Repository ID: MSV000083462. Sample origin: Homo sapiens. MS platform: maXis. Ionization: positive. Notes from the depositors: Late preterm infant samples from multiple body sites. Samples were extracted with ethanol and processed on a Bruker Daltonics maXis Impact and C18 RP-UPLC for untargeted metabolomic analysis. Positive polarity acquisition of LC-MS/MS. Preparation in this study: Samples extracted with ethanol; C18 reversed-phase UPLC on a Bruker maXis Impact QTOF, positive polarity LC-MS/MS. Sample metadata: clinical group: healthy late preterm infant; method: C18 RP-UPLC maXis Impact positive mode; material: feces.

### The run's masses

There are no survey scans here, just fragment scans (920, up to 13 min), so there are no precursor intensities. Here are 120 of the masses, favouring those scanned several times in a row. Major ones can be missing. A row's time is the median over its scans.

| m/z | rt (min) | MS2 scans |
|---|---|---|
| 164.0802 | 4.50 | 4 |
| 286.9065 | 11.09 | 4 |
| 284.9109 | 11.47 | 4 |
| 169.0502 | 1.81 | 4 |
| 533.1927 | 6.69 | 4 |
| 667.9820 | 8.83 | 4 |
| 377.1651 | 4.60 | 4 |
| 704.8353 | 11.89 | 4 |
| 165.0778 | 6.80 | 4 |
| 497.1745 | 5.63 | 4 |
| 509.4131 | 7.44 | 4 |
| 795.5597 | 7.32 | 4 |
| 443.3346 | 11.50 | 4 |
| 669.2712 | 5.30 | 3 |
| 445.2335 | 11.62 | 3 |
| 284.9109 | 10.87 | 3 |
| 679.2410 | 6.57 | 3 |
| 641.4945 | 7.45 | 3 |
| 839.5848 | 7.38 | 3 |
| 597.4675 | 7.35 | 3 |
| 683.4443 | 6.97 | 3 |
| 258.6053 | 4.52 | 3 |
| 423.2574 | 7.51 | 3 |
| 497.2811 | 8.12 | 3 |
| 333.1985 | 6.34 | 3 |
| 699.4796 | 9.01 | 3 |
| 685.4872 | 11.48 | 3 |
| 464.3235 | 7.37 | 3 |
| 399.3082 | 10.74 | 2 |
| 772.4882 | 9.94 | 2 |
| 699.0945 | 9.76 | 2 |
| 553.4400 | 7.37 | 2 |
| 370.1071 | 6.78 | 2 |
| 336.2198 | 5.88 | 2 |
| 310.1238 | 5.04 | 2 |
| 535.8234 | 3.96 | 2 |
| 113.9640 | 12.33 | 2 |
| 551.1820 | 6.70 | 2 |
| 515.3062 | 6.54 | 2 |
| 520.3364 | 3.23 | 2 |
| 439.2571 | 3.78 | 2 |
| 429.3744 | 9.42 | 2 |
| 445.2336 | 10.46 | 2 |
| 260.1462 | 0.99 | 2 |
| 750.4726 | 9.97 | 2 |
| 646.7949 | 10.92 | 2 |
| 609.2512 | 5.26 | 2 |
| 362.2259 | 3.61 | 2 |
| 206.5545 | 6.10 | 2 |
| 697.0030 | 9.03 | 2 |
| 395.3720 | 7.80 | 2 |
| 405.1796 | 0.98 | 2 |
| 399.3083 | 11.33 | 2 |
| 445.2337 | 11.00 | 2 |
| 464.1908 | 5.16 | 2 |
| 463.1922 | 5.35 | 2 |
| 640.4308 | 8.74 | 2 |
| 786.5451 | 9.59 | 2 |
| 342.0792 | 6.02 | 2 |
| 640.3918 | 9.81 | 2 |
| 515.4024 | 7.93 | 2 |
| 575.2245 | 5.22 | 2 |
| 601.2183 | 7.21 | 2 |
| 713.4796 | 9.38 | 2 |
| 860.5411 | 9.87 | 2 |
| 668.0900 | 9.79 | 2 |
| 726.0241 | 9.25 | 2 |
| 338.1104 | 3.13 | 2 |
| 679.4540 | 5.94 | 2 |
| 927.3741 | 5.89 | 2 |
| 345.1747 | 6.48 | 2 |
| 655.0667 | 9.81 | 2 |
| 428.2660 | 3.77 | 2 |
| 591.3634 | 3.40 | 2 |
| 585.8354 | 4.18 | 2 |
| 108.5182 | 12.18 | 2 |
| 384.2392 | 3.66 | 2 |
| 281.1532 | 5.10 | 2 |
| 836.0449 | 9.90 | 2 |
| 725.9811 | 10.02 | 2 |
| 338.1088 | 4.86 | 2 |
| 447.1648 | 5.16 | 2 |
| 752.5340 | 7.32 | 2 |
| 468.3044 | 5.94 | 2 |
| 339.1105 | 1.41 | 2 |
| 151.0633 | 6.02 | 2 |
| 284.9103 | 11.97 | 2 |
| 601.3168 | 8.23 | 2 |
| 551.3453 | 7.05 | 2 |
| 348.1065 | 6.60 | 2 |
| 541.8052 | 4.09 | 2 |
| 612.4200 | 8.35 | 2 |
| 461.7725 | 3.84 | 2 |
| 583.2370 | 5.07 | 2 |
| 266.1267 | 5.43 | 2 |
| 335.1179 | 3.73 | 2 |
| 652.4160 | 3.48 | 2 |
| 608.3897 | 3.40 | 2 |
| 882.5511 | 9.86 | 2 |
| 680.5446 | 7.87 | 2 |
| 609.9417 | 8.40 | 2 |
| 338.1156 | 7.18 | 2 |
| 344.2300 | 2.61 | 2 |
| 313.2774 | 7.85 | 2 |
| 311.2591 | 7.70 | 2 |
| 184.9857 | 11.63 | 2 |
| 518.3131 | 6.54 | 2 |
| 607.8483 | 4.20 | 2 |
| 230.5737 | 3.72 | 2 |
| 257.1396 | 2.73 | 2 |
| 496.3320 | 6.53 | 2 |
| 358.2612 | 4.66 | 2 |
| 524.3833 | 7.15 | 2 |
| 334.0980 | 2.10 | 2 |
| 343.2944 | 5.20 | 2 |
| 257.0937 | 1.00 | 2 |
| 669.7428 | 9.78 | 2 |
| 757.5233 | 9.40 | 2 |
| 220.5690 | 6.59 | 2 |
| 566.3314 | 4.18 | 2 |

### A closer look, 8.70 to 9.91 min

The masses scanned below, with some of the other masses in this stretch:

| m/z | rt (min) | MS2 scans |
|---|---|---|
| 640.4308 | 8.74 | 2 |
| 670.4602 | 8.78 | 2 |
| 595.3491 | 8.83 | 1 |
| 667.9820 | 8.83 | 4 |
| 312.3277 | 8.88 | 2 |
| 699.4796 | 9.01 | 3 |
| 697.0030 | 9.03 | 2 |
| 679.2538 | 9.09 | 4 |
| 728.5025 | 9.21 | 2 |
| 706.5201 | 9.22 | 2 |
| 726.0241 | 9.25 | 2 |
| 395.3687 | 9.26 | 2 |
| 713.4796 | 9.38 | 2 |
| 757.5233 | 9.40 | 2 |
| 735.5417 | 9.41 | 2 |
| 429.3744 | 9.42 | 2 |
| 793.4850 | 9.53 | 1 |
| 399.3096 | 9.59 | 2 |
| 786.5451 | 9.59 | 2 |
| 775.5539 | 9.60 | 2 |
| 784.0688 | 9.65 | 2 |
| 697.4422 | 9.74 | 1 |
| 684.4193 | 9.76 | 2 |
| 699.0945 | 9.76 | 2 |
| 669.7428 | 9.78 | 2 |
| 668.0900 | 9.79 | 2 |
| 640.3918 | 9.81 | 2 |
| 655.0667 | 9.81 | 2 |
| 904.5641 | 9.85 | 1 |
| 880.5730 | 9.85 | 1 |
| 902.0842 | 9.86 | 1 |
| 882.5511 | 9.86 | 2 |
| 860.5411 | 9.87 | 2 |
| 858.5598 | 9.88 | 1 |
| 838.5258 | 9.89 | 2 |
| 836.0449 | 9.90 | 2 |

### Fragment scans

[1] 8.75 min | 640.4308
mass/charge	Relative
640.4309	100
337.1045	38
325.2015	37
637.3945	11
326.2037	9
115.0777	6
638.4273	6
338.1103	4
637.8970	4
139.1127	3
Small ions: 115.0777 C6H11O2+. Candidate ion formulas, none certain: C35H63NO7P+, score 0.11. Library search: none.

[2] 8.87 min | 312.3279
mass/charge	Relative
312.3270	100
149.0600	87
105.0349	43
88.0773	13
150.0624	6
The ion is C20H42NO+. A better scan would help confirm this.

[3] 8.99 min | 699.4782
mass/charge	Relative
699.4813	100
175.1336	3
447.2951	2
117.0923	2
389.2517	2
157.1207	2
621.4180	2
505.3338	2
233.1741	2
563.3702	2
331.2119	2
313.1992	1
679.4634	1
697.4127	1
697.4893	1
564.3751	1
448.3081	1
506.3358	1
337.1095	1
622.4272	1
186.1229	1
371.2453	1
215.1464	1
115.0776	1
Best ion formula, uncertain: C38H69NO8P+. What was isolated is the M+1 isotope of that ion.

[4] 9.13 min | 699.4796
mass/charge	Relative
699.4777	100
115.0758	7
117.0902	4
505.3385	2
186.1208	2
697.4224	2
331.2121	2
Best ion formula, uncertain: C38H69NO8P+. What was isolated is the M+1 isotope of that ion.

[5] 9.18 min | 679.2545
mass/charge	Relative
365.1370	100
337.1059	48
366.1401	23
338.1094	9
Candidate ion formulas, none certain: C40H39O10+, score 0.18. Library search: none.

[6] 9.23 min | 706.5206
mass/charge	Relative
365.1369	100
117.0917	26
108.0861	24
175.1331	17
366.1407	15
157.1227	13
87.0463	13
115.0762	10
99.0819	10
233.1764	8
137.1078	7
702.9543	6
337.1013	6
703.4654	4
Small ions: 87.0463 C4H7O2+. Candidate ion formulas, none certain: C41H73NO6P+, score 0.10. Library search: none.

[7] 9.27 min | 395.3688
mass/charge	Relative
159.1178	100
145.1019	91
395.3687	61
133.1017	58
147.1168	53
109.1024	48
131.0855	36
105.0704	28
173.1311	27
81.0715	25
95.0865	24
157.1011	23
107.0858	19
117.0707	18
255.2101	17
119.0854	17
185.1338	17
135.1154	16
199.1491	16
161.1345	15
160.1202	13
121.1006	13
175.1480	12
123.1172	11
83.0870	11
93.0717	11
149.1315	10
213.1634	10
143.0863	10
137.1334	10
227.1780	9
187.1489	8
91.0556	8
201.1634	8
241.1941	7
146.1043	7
Best ion formula, uncertain: C29H47+. Class: Steroids and steroid derivatives.
Fragment ions:
  81.0715 C6H9+
  83.0870 C6H11+
  91.0556 C7H7+
  93.0717 C7H9+
  95.0865 C7H11+
  105.0704 C8H9+
  107.0858 C8H11+
  109.1024 C8H13+
  117.0707 C9H9+
  119.0854 C9H11+
  121.1006 C9H13+
  123.1172 C9H15+
  131.0855 C10H11+
  133.1017 C10H13+
  137.1334 C10H17+
  143.0863 C11H11+
  145.1019 C11H13+
  147.1168 C11H15+
  149.1315 C11H17+
  157.1011 C12H13+
  159.1178 C12H15+
  161.1345 C12H17+
  175.1480 C13H19+
  185.1338 C14H17+
  187.1489 C14H19+
  199.1491 C15H19+
  201.1634 C15H21+
  213.1634 C16H21+
  227.1780 C17H23+
  241.1941 C18H25+
  255.2101 C19H27+
  395.3687 C29H47+ (precursor)
Chance of each structure:
  Ikshusterol, CCC(CCC(C)C1CCC2C3C(O)C=C4CC(O)CCC4(C)C3CCC12C)C(C)C as [M+H-2H2O]+ 0.19
  Stigmast-4-ene-3,6-diol, CCC(CCC(C)C1CCC2C3CC(O)C4=CC(O)CCC4(C)C3CCC12C)C(C)C as [M+H-2H2O]+ 0.04
  CCC(CCC(C)C1CCC2C3C=CC4=CC=CCC4(C)C3CCC12C)C(C)C as [M+H]+ 0.04
  something else 0.73

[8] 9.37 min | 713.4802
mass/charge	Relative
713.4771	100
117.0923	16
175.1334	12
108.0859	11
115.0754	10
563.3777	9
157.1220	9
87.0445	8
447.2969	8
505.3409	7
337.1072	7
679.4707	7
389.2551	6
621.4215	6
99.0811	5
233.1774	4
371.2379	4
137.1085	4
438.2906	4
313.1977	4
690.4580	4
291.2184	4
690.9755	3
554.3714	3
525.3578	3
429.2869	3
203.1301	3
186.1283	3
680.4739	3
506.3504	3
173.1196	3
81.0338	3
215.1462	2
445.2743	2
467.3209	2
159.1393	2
Small ions: 137.1085 C8H13N2+, 87.0445 C4H7O2+. Formula: undetermined. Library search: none.

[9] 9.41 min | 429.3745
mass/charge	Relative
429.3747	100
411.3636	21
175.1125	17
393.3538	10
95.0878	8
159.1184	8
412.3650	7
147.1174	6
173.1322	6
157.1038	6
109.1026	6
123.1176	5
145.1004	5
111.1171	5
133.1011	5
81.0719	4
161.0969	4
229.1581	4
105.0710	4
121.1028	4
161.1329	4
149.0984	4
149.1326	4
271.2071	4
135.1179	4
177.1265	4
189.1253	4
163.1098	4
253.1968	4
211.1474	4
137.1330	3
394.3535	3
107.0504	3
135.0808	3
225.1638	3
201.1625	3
[M+H]+ of C29H48O2; a weak lead is CCC(CCC(C)C1CCC2C3C(=O)C=C4CC(O)CCC4(C)C3CCC12C)C(C)C or something close to it. Class: Steroids and steroid derivatives.
Fragment ions:
  81.0719 C6H9+
  95.0878 C7H11+
  105.0710 C8H9+
  107.0504 C7H7O+
  109.1026 C8H13+
  111.1171 C8H15+
  121.1028 C9H13+
  123.1176 C9H15+
  133.1011 C10H13+
  135.0808 C9H11O+
  135.1179 C10H15+
  137.1330 C10H17+
  145.1004 C11H13+
  147.1174 C11H15+
  149.0984 C10H13O+
  149.1326 C11H17+
  157.1038 C12H13+
  159.1184 C12H15+
  161.0969 C11H13O+
  161.1329 C12H17+
  173.1322 C13H17+
  175.1125 C12H15O+
  177.1265 C12H17O+
  201.1625 C15H21+
  211.1474 C16H19+
  225.1638 C17H21+
  229.1581 C16H21O+
  271.2071 C19H27O+
  393.3538 C29H45+
  411.3636 C29H47O+
  429.3747 C29H49O2+ (precursor)
Chance of each structure for C29H48O2 [M+H]+:
  CCC(CCC(C)C1CCC2C3C(=O)C=C4CC(O)CCC4(C)C3CCC12C)C(C)C 0.24
  6alpha-hydroxystigmast-4-en-3-one, CCC(CCC(C)C1CCC2C3CC(O)C4=CC(=O)CCC4(C)C3CCC12C)C(C)C 0.10
  CCC(CCC(C)C1CCC2C3C(C=O)=C4CC(O)CCC4(C)C3CCC12C)C(C)C 0.05
  something else 0.61

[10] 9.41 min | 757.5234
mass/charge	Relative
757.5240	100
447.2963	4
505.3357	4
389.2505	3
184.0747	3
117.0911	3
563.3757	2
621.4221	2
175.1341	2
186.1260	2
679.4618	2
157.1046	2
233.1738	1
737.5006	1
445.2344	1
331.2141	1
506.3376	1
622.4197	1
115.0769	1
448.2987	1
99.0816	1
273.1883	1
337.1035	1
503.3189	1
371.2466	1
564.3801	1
Best ion formula, uncertain: C42H75N2NaO6P+. This ion alone may not settle the call.
Fragment ions:
  99.0816 C6H11O+
  115.0769 C6H11O2+
  117.0911 C6H13O2+
  175.1341 C9H19O3+
  186.1260 C11H17NNa+
  273.1883 C18H25O2+
  757.5240 C42H75N2NaO6P+ (precursor)

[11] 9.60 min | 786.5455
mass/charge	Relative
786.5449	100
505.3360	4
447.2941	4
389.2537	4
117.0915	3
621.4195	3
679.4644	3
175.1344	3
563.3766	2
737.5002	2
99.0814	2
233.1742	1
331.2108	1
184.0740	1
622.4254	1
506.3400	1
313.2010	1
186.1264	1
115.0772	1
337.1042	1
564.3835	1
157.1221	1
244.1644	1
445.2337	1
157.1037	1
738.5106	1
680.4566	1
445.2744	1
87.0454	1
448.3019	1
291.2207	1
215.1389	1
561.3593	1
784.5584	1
Likely the lipid PC O-36:6 (C44H78NO7P, [M+Na]+). This ion alone may not settle the call.
Fragment ions:
  87.0454 C4H7O2+
  99.0814 C6H11O+
  115.0772 C6H11O2+
  117.0915 C6H13O2+
  157.1037 C12H13+
  157.1221 C9H17O2+
  175.1344 C9H19O3+
  233.1742 C12H25O4+
  786.5449 C44H78NNaO7P+ (precursor)

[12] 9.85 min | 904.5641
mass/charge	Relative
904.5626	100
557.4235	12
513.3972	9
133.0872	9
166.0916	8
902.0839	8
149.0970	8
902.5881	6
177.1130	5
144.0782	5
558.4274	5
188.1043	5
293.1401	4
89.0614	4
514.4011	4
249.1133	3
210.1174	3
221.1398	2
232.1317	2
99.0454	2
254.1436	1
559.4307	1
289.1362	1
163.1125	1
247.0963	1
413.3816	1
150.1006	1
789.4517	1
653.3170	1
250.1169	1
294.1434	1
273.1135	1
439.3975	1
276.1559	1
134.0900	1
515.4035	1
Small ions: 89.0614 C4H9O2+. Possible markers: 89.0614 (polyethylene glycol unit). Formula: undetermined. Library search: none.

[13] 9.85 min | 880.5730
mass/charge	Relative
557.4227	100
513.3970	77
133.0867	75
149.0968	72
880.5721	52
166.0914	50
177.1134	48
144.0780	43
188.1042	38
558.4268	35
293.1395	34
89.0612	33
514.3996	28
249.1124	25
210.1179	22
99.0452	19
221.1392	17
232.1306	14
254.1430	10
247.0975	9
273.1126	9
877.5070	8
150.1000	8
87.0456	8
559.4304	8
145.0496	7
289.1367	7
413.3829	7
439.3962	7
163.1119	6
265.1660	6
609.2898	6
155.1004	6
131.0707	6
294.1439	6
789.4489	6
Small ions: 89.0612 C4H9O2+, 87.0456 C4H7O2+. Possible markers: 89.0612 (polyethylene glycol unit). Formula: undetermined. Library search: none.

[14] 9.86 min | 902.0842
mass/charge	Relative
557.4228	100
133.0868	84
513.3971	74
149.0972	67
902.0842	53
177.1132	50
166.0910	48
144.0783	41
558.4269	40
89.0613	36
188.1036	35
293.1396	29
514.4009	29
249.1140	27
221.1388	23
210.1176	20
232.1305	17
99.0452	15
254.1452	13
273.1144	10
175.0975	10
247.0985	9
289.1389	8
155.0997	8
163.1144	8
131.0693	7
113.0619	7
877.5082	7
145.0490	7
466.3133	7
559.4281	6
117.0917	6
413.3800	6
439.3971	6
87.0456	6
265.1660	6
Small ions: 113.0619 C6H9O2+, 89.0613 C4H9O2+, 87.0456 C4H7O2+. Possible markers: 89.0613 (polyethylene glycol unit). Formula: undetermined. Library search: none.

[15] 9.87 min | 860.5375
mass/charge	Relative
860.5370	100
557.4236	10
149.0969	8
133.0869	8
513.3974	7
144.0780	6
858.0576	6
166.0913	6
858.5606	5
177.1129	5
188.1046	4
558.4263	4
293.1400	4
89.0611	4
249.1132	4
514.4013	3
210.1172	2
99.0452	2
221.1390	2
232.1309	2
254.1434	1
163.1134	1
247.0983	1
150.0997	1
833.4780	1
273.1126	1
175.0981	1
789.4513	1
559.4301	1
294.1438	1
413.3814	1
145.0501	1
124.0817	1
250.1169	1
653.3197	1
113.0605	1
Small ions: 89.0611 C4H9O2+. Possible markers: 89.0611 (polyethylene glycol unit). Formula: undetermined. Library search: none.

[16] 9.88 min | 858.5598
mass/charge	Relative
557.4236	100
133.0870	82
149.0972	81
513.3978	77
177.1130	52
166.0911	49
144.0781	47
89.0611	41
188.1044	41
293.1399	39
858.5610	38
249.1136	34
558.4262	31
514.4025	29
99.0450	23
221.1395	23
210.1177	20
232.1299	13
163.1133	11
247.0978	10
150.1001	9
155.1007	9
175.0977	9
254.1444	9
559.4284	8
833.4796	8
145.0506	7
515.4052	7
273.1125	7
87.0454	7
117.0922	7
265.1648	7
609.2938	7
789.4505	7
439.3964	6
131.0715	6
Small ions: 89.0611 C4H9O2+, 87.0454 C4H7O2+. Possible markers: 89.0611 (polyethylene glycol unit). Formula: undetermined. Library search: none.

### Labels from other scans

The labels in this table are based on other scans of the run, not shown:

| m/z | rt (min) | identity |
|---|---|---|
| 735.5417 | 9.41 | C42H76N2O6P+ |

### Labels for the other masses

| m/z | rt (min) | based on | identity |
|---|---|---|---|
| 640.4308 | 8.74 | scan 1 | not assigned |
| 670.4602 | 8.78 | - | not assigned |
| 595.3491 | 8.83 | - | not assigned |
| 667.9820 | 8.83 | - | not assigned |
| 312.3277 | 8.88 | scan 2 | probably C20H42NO+ |
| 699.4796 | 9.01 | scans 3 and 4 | perhaps an isotope peak of C38H69NO8P+ |
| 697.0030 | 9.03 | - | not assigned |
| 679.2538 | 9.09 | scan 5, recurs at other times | not assigned (perhaps background, or a peak's tail) |
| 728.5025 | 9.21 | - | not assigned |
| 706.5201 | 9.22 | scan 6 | not assigned |
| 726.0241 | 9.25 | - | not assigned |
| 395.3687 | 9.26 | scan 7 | tentatively C29H47+ |
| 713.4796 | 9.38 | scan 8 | not assigned |
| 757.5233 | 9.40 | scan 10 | tentatively C42H75N2NaO6P+ |
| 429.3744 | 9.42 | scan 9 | tentatively CCC(CCC(C)C1CCC2C3C(=O)C=C4CC(O)CCC4(C)C3CCC12C)C(C)C or an isomer, C29H48O2 [M+H]+ |
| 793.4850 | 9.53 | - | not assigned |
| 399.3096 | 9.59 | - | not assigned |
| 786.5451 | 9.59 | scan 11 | likely PC O-36:6, C44H78NO7P [M+Na]+ |
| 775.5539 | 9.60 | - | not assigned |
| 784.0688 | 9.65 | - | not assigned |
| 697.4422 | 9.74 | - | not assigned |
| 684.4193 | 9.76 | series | likely an ethoxylated polymer, in a series with steps of C2H4O |
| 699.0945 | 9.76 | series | likely an ethoxylated polymer, in a series with steps of C2H4O |
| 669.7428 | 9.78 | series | likely an ethoxylated polymer, in a series with steps of C2H4O |
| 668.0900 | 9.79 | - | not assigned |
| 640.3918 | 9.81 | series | likely an ethoxylated polymer, in a series with steps of C2H4O |
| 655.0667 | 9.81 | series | likely an ethoxylated polymer, in a series with steps of C2H4O |
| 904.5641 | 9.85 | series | likely an ethoxylated polymer, in a series with steps of C2H4O |
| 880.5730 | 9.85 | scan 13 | not assigned |
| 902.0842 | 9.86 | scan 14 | not assigned |
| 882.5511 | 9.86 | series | likely an ethoxylated polymer, in a series with steps of C2H4O |
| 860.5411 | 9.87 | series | likely an ethoxylated polymer, in a series with steps of C2H4O |
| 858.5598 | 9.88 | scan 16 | not assigned |
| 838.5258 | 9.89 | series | likely an ethoxylated polymer, in a series with steps of C2H4O |
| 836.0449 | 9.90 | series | likely an ethoxylated polymer, in a series with steps of C2H4O |